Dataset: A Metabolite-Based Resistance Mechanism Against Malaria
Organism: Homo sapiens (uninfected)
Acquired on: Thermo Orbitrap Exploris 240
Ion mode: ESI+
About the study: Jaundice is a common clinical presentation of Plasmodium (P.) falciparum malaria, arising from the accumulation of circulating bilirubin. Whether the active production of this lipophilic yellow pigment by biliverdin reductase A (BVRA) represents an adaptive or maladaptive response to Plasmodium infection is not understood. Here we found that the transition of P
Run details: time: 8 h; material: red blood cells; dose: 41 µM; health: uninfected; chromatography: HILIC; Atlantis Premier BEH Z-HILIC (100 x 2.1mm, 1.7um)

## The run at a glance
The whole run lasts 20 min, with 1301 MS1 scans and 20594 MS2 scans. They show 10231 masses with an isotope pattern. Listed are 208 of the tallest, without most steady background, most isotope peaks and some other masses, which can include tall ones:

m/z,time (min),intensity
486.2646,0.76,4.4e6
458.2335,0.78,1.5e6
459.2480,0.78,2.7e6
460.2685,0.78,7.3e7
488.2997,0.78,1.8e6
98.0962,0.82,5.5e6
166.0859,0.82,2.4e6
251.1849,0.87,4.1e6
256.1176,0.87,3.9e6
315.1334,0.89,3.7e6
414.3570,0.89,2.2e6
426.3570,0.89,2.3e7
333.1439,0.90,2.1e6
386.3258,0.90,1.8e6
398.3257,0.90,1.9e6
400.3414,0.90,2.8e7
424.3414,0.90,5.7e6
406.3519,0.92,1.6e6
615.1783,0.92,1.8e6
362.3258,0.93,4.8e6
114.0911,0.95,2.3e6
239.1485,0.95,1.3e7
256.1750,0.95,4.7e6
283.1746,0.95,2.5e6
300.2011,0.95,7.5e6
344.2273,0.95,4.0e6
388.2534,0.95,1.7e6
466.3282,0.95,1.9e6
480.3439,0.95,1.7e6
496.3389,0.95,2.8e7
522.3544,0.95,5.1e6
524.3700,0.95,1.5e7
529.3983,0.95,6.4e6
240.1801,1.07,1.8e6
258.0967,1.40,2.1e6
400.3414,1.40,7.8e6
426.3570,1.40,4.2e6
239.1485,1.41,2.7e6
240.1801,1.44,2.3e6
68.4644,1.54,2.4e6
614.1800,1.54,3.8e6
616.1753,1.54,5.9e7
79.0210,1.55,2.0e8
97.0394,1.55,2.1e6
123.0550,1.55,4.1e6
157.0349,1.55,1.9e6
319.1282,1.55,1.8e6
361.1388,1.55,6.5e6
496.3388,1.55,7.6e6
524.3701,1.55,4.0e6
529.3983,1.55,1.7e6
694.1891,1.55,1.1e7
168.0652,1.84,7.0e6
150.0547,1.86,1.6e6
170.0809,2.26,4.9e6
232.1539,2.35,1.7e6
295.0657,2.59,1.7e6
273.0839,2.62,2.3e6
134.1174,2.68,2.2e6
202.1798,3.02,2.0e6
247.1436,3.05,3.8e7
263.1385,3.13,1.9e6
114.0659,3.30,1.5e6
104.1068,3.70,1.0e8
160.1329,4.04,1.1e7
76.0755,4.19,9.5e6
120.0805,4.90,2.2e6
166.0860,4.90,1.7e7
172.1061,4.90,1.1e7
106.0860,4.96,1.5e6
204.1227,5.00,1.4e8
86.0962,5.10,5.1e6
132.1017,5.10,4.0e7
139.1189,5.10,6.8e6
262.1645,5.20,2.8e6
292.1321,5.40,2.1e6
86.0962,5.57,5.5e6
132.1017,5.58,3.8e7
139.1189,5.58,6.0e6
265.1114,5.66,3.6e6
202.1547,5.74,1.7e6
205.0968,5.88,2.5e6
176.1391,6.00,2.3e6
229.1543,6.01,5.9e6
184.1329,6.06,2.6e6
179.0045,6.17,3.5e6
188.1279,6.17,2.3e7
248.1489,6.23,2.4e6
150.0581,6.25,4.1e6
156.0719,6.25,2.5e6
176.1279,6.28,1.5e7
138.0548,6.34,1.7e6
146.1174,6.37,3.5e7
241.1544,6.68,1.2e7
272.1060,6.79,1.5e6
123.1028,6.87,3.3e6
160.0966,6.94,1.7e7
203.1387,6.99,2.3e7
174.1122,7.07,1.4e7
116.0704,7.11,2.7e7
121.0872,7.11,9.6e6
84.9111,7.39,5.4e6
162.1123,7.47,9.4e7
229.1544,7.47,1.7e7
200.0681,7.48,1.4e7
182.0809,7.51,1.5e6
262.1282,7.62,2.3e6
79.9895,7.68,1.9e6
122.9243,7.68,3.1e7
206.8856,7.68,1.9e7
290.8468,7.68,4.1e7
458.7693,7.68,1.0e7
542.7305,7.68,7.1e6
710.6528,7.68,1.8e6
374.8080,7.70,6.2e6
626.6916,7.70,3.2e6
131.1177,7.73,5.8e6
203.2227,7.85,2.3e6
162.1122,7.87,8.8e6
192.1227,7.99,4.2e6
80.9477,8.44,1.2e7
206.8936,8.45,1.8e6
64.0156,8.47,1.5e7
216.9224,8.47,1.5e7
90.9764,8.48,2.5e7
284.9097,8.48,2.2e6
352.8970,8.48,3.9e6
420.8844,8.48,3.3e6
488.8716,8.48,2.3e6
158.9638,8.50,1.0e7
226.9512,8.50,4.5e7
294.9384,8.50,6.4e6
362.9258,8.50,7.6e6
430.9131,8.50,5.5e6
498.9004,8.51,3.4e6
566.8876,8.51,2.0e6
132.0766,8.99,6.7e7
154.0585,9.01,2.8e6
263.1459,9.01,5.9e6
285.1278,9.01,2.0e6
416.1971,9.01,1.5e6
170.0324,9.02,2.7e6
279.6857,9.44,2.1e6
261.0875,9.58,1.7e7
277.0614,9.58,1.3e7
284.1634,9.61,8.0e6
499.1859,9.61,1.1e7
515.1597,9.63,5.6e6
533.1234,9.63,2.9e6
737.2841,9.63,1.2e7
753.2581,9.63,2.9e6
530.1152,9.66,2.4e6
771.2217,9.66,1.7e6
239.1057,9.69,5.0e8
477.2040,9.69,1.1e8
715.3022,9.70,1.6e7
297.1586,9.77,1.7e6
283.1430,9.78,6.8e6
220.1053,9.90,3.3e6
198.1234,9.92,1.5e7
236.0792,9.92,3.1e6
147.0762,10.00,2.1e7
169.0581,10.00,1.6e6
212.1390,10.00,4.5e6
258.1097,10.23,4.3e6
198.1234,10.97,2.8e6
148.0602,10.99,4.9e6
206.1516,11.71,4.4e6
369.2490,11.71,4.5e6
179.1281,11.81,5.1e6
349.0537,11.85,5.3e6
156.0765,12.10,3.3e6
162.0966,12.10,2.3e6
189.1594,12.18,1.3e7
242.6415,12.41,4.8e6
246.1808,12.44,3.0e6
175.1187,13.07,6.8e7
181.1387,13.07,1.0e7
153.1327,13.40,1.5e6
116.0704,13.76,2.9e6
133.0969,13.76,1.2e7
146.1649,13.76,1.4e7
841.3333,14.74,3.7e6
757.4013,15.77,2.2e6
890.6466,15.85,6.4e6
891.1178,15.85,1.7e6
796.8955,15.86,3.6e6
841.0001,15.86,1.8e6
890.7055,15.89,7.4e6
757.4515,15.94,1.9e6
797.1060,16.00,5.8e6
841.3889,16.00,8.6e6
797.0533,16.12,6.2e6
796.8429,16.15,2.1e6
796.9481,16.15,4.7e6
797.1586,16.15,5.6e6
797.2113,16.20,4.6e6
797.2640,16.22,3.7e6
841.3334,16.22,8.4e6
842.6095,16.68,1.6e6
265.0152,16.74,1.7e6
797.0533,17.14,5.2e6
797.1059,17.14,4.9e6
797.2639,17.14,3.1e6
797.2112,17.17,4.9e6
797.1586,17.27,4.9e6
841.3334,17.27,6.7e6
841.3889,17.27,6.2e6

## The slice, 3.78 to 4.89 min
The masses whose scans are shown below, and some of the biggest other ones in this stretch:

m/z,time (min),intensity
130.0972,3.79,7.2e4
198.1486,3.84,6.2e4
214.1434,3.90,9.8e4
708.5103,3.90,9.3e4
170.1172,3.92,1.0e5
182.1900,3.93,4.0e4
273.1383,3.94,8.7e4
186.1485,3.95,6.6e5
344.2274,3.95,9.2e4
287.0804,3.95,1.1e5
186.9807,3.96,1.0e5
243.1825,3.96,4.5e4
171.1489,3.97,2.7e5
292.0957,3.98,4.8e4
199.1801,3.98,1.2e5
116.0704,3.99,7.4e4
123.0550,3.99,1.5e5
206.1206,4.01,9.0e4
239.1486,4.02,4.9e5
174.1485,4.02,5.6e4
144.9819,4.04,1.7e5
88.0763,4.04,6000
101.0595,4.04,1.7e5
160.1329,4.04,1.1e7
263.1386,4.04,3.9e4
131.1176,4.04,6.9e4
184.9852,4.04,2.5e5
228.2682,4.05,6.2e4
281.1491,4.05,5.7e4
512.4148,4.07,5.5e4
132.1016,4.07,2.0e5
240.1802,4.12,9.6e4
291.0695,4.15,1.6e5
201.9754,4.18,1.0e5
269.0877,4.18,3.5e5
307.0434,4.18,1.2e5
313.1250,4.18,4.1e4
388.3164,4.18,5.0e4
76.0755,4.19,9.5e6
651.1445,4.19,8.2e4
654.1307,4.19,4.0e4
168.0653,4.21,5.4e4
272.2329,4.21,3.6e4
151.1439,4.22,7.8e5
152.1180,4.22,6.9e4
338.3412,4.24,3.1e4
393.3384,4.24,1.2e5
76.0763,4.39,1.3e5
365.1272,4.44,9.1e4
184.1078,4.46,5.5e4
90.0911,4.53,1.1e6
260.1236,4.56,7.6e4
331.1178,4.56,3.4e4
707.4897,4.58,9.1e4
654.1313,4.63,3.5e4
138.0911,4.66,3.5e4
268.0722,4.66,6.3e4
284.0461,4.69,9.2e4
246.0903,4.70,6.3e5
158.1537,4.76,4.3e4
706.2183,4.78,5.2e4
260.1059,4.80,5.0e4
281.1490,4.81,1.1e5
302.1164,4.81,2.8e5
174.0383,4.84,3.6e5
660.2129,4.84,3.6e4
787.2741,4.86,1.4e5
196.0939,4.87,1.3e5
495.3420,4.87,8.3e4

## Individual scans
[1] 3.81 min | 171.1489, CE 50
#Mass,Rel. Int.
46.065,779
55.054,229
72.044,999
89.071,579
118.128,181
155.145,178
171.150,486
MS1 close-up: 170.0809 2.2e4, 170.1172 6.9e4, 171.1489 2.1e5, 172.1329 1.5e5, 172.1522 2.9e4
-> C9H18N2O, seen as [M+H]+; assigned to 3-Cyclohexyl-1,1-dimethylurea, CN(C)C(=O)NC1CCCCC1. (p = 0.90). Class: Organic carbonic acids and derivatives.
Peaks: 46.065: C2H8N+ | 55.054: C4H7+ | 72.044: C3H6NO+ loss of C6H13N | 89.071: C3H9N2O+ loss of C6H10 | 171.150: C9H19N2O+ precursor
Ranked candidates for C9H18N2O [M+H]+: 0.90 3-Cyclohexyl-1,1-dimethylurea, CN(C)C(=O)NC1CCCCC1 | 0.10 none of these

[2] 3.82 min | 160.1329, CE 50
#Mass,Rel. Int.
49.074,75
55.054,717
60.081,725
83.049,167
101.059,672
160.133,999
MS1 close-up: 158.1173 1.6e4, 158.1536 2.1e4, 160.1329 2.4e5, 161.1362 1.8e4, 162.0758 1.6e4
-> The ion is C8H18NO2+. (p = 1.00).
Peaks: 55.054: C4H7+ | 60.081: C3H10N+ | 83.049: C5H7O+ | 101.059: C5H9O2+ loss of C3H9N | 160.133: C8H18NO2+ precursor

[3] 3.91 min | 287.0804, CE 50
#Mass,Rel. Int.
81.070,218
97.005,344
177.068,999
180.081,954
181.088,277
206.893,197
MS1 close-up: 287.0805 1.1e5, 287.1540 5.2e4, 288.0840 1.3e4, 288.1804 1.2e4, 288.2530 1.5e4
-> Best ion formula, uncertain: C9H21O6P2+. (p = 0.70).
Peaks: 81.070: C6H9+ | 97.005: CH6O3P+ | 177.068: C7H14O3P+
Ranked candidates for C9H20O6P2 [M+H]+: 0.38 CCC1(COP(C)(=O)OC)COP(C)(=O)OC1 | 0.62 none of these

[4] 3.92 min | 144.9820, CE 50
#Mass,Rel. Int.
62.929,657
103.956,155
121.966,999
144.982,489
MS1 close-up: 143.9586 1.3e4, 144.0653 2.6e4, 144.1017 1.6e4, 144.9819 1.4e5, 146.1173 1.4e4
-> Likely inorganic or metal-containing ion. A better scan would help confirm this. (p = 0.78)

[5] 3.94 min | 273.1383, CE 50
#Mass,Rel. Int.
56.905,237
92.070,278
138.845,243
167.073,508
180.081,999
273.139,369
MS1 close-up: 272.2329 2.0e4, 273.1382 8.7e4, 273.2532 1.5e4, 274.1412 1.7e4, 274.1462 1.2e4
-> Best ion formula, uncertain: C19H17N2+. A better scan would help confirm this. (p = 0.87).
Peaks: 167.073: C12H9N+• | 180.081: C13H10N+ loss of C6H7N | 273.139: C19H17N2+ precursor
Ranked candidates for C19H16N2 [M+H]+: 0.22 N,N'-diphenylbenzenecarboximidamide, c1ccc(N=C(Nc2ccccc2)c2ccccc2)cc1 | 0.03 N-(benzhydrylideneamino)aniline, c1ccc(NN=C(c2ccccc2)c2ccccc2)cc1 | 0.75 none of these

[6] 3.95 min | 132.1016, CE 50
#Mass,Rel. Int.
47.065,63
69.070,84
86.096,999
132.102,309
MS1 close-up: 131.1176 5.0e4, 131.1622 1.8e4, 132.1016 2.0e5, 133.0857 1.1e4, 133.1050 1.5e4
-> Ion C6H14NO2+, likely [M+H]+ of C6H13NO2; structure open. (p = 0.84). Class: Carboxylic acids and derivatives.
Peaks: 69.070: C5H9+ loss of CH5NO2 | 86.096: C5H12N+ loss of CH2O2 | 132.102: C6H14NO2+ precursor
Ranked candidates for C6H13NO2 [M+H]+: 0.34 Leucine, CC(C)CC(N)C(=O)O | 0.05 Isoleucine, CCC(C)C(N)C(=O)O | 0.61 none of these

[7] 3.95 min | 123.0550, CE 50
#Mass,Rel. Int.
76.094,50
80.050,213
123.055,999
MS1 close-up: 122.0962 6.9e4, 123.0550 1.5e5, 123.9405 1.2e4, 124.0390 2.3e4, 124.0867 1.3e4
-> Ion C6H7N2O+, likely [M+H]+ of C6H6N2O; structure open. A better scan would help confirm this. (p = 0.80).
Peaks: 80.050: C5H6N+ loss of HNCO | 123.055: C6H7N2O+ precursor
Ranked candidates for C6H6N2O [M+H]+: 0.39 Nicotinamide, NC(=O)c1cccnc1 | 0.07 Isonicotinamide, NC(=O)c1ccncc1 | 0.07 4H-pyrrolo[1,2-e][1,2,5]oxadiazine, C1=NOc2cccn2C1 | 0.47 none of these

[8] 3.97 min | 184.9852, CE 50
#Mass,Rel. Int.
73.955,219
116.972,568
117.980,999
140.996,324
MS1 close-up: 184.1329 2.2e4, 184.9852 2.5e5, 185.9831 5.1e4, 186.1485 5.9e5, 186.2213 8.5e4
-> Likely inorganic or metal-containing ion. (p = 0.65)

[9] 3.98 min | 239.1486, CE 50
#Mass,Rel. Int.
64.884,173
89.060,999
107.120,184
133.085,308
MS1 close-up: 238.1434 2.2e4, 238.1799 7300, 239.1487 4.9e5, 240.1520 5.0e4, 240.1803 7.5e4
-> Tentatively pentaethylene glycol, OCCOCCOCCOCCOCCO (C10H22O6, [M+H]+). (p = 0.66).
Peaks: 89.060: C4H9O2+ | 133.085: C6H13O3+
Ranked candidates for C10H22O6 [M+H]+: 0.66 pentaethylene glycol, OCCOCCOCCOCCOCCO | 0.34 none of these

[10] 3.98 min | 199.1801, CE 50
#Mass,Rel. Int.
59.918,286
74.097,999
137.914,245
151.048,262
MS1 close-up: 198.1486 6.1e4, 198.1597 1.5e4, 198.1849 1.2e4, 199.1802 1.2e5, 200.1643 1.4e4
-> Best ion formula, uncertain: C11H23N2O+. (p = 0.61).
Peaks: 74.097: C4H12N+

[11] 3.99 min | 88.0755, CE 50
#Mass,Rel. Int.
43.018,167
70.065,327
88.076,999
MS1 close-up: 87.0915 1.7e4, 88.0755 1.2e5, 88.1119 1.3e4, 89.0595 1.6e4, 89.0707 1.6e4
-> Ion C4H10NO+, likely [M+H]+ of C4H9NO; structure open. (p = 0.88).
Peaks: 43.018: C2H3O+ loss of C2H7N | 70.065: C4H8N+ loss of H2O | 88.076: C4H10NO+ precursor
Ranked candidates for C4H9NO [M+H]+: 0.24 Dimethylacetamide, CC(=O)N(C)C | 0.07 3-aminobutan-2-one, CC(=O)C(C)N | 0.04 pyrrolidin-3-ol, OC1CCNC1 | 0.03 2-(1-Aziridinyl)ethanol, OCCN1CC1 | 0.62 none of these

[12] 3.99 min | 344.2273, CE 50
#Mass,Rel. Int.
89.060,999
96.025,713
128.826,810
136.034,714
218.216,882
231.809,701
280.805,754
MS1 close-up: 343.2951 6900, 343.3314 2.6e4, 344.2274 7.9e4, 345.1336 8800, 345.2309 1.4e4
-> Tentatively heptaethylene glycol, OCCOCCOCCOCCOCCOCCOCCO (C14H30O8, [M+NH4]+). Much of the strong signal is not assigned to this ion.

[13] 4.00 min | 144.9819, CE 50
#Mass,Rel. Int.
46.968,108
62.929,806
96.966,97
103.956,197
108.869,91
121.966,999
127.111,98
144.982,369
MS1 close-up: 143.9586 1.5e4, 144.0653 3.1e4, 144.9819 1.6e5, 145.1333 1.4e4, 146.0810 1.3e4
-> Likely inorganic or metal-containing ion. A better scan would help confirm this. (p = 0.78)

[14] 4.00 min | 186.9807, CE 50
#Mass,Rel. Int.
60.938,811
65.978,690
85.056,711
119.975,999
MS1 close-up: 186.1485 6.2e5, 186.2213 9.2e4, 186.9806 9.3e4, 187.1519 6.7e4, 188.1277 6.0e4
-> Likely inorganic or metal-containing ion. (p = 0.65) The spectrum may be mixed.

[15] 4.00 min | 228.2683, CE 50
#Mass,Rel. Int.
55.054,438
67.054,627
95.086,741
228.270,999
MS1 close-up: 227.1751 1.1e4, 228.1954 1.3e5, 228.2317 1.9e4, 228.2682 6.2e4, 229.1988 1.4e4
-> Best ion formula, uncertain: C15H34N+. The spectrum may be mixed.

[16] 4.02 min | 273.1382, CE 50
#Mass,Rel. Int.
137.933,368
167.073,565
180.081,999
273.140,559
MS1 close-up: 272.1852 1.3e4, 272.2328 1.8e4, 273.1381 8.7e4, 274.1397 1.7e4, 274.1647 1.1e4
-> Best ion formula, uncertain: C19H17N2+. (p = 0.89).
Peaks: 167.073: C12H9N+• | 180.081: C13H10N+ loss of C6H7N | 273.140: C19H17N2+ precursor
Ranked candidates for C19H16N2 [M+H]+: 0.28 N,N'-diphenylbenzenecarboximidamide, c1ccc(N=C(Nc2ccccc2)c2ccccc2)cc1 | 0.08 N-(benzhydrylideneamino)aniline, c1ccc(NN=C(c2ccccc2)c2ccccc2)cc1 | 0.64 none of these

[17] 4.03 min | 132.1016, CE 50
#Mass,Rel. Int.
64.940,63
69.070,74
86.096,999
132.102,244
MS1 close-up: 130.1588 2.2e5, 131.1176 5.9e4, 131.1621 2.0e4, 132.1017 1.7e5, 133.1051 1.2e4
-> Ion C6H14NO2+, likely [M+H]+ of C6H13NO2; structure open. (p = 0.85). Class: Carboxylic acids and derivatives.
Peaks: 69.070: C5H9+ loss of CH5NO2 | 86.096: C5H12N+ loss of CH2O2 | 132.102: C6H14NO2+ precursor
Ranked candidates for C6H13NO2 [M+H]+: 0.37 Leucine, CC(C)CC(N)C(=O)O | 0.06 Isoleucine, CCC(C)C(N)C(=O)O | 0.57 none of these

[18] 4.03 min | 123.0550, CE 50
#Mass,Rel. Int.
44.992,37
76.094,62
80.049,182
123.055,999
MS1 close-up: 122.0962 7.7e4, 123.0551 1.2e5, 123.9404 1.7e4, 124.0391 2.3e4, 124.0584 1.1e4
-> Ion C6H7N2O+, likely [M+H]+ of C6H6N2O; structure open. (p = 0.84).
Peaks: 80.049: C5H6N+ loss of HNCO | 123.055: C6H7N2O+ precursor
Ranked candidates for C6H6N2O [M+H]+: 0.43 Nicotinamide, NC(=O)c1cccnc1 | 0.11 Isonicotinamide, NC(=O)c1ccncc1 | 0.05 4H-pyrrolo[1,2-e][1,2,5]oxadiazine, C1=NOc2cccn2C1 | 0.41 none of these

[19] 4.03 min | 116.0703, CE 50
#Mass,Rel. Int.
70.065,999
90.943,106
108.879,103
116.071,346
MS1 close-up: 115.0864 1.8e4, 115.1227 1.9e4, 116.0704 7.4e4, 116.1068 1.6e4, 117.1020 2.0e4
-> Ion C5H10NO2+, likely [M+H]+ of C5H9NO2; structure open. (p = 0.84).
Peaks: 70.065: C4H8N+ loss of CH2O2 | 116.071: C5H10NO2+ precursor
Ranked candidates for C5H9NO2 [M+H]+: 0.37 Proline, O=C(O)C1CCCN1 | 0.63 none of these

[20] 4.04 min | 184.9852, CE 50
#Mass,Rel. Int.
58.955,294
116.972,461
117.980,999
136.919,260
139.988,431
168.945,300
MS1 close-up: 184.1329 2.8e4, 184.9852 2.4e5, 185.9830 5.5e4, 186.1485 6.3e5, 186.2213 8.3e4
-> Likely inorganic or metal-containing ion. (p = 0.65)

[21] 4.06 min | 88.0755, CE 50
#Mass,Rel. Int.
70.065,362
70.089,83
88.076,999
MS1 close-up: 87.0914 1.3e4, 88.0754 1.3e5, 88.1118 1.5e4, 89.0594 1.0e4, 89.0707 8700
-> Ion C4H10NO+, likely [M+H]+ of C4H9NO; structure open. A better scan would help confirm this. (p = 0.82).
Peaks: 70.065: C4H8N+ loss of H2O | 88.076: C4H10NO+ precursor
Ranked candidates for C4H9NO [M+H]+: 0.22 Dimethylacetamide, CC(=O)N(C)C | 0.06 3-aminobutan-2-one, CC(=O)C(C)N | 0.03 pyrrolidin-3-ol, OC1CCNC1 | 0.03 2-(1-Aziridinyl)ethanol, OCCN1CC1 | 0.66 none of these

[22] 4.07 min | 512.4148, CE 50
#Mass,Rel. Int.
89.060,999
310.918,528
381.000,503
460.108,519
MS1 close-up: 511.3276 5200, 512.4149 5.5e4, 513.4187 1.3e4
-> Best ion formula, uncertain: C26H58NO8+. Much of the strong signal is not assigned to this ion.

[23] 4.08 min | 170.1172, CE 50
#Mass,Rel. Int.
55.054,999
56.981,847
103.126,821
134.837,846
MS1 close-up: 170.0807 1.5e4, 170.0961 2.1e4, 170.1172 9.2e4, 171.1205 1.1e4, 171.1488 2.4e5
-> The ion is C9H16NO2+. Much of the strong signal is not assigned to this ion.

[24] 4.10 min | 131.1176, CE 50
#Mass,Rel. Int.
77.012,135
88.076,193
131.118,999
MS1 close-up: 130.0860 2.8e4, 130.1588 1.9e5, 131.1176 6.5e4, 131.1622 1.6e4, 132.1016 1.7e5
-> Ion C6H15N2O+, likely [M+H]+ of C6H14N2O; structure open. A better scan would help confirm this. (p = 0.80).
Peaks: 88.076: C4H10NO+ loss of C2H5N | 131.118: C6H15N2O+ precursor

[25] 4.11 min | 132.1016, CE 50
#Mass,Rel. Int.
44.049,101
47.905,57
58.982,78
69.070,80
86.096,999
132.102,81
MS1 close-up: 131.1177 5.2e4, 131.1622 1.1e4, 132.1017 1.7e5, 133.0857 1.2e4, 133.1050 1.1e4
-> Ion C6H14NO2+, likely [M+H]+ of C6H13NO2; structure open. (p = 0.85). Class: Carboxylic acids and derivatives.
Peaks: 44.049: C2H6N+ loss of C4H8O2 | 69.070: C5H9+ loss of CH5NO2 | 86.096: C5H12N+ loss of CH2O2 | 132.102: C6H14NO2+ precursor
Ranked candidates for C6H13NO2 [M+H]+: 0.14 Leucine, CC(C)CC(N)C(=O)O | 0.86 none of these

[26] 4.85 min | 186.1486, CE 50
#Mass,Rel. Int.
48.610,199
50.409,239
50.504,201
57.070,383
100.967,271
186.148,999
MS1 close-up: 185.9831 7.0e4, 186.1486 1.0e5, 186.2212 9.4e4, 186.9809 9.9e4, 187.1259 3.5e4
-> Best ion formula, uncertain: C10H20NO2+. The spectrum may be mixed.

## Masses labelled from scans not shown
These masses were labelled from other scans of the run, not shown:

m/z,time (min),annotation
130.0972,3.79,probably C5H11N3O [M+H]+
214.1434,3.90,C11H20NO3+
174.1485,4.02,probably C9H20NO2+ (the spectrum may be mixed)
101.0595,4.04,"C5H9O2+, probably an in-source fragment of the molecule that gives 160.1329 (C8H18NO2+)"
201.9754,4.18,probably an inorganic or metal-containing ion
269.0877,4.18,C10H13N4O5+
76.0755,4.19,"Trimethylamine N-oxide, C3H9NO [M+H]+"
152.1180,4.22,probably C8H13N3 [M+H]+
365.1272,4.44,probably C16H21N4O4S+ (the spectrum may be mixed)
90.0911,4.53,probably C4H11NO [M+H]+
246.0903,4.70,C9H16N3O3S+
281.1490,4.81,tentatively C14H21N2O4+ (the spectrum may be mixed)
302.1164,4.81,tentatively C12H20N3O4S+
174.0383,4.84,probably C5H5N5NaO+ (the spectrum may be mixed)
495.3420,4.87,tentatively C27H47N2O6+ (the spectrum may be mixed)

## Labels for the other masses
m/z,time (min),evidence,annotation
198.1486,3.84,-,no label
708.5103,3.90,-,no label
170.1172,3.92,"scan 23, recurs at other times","probably C9H16NO2+ (the spectrum may be mixed) (perhaps background, or a peak's tail)"
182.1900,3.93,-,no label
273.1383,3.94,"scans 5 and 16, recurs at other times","tentatively C19H17N2+ (perhaps background, or a peak's tail)"
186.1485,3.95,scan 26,tentatively C10H20NO2+ (the spectrum may be mixed)
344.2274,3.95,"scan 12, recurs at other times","tentatively heptaethylene glycol, C14H30O8 [M+NH4]+ (the spectrum may be mixed), usually a lab contaminant (perhaps background, or a peak's tail)"
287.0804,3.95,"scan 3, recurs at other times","tentatively C9H21O6P2+ (perhaps background, or a peak's tail)"
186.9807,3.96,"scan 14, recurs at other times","probably an inorganic or metal-containing ion (perhaps background, or a peak's tail)"
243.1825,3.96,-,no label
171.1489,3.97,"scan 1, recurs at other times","3-Cyclohexyl-1,1-dimethylurea, C9H18N2O [M+H]+ (perhaps background, or a peak's tail)"
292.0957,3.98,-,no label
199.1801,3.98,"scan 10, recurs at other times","tentatively C11H23N2O+ (perhaps background, or a peak's tail)"
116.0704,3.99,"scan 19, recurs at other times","probably C5H9NO2 [M+H]+ (perhaps background, or a peak's tail)"
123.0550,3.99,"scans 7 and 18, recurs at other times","probably C6H6N2O [M+H]+ (perhaps background, or a peak's tail)"
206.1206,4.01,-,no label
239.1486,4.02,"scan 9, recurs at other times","tentatively pentaethylene glycol, C10H22O6 [M+H]+, usually a lab contaminant (perhaps background, or a peak's tail)"
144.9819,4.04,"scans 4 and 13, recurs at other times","probably an inorganic or metal-containing ion (perhaps background, or a peak's tail)"
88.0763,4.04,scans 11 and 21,probably C4H9NO [M+H]+
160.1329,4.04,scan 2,C8H18NO2+
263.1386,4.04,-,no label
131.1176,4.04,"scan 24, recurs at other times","probably C6H14N2O [M+H]+ (perhaps background, or a peak's tail)"
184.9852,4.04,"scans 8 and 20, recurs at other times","probably an inorganic or metal-containing ion (perhaps background, or a peak's tail)"
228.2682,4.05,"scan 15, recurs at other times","tentatively C15H34N+ (the spectrum may be mixed) (perhaps background, or a peak's tail)"
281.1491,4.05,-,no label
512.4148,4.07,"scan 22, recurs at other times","tentatively C26H58NO8+ (the spectrum may be mixed) (perhaps background, or a peak's tail)"
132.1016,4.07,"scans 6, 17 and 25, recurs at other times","probably C6H13NO2 [M+H]+ (perhaps background, or a peak's tail)"
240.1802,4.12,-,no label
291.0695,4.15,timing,probably [M+Na]+ of the molecule that gives 269.0877 (C10H12N4O5)
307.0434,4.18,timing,probably [M+K]+ of the molecule that gives 269.0877 (C10H12N4O5)
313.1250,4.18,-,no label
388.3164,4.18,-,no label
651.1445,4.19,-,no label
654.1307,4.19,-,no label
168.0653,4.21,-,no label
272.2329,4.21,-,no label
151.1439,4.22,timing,probably [2M+H]+ of the molecule that gives 76.0755 (Trimethylamine N-oxide)
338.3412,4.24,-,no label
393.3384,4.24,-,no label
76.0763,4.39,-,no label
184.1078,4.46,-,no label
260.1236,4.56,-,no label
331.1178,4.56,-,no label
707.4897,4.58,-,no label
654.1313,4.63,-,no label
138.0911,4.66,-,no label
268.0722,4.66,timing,probably [M+Na]+ of the molecule that gives 246.0903 (C9H15N3O3S)
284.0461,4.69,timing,probably [M+K]+ of the molecule that gives 246.0903 (C9H15N3O3S)
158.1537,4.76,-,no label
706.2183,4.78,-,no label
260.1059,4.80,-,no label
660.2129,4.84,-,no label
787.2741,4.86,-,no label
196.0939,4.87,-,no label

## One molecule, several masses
- At 4.18 min, 3 masses probably come from one molecule, C10H12N4O5: 269.0877 [M+H]+, 291.0695 [M+Na]+ and 307.0434 [M+K]+.
- At 4.19 min, 2 masses probably come from one molecule, Trimethylamine N-oxide (C3H9NO): 76.0755 [M+H]+ and 151.1439 [2M+H]+.
- At 4.70 min, 3 masses probably come from one molecule, C9H15N3O3S: 246.0903 [M+H]+, 268.0722 [M+Na]+ and 284.0461 [M+K]+.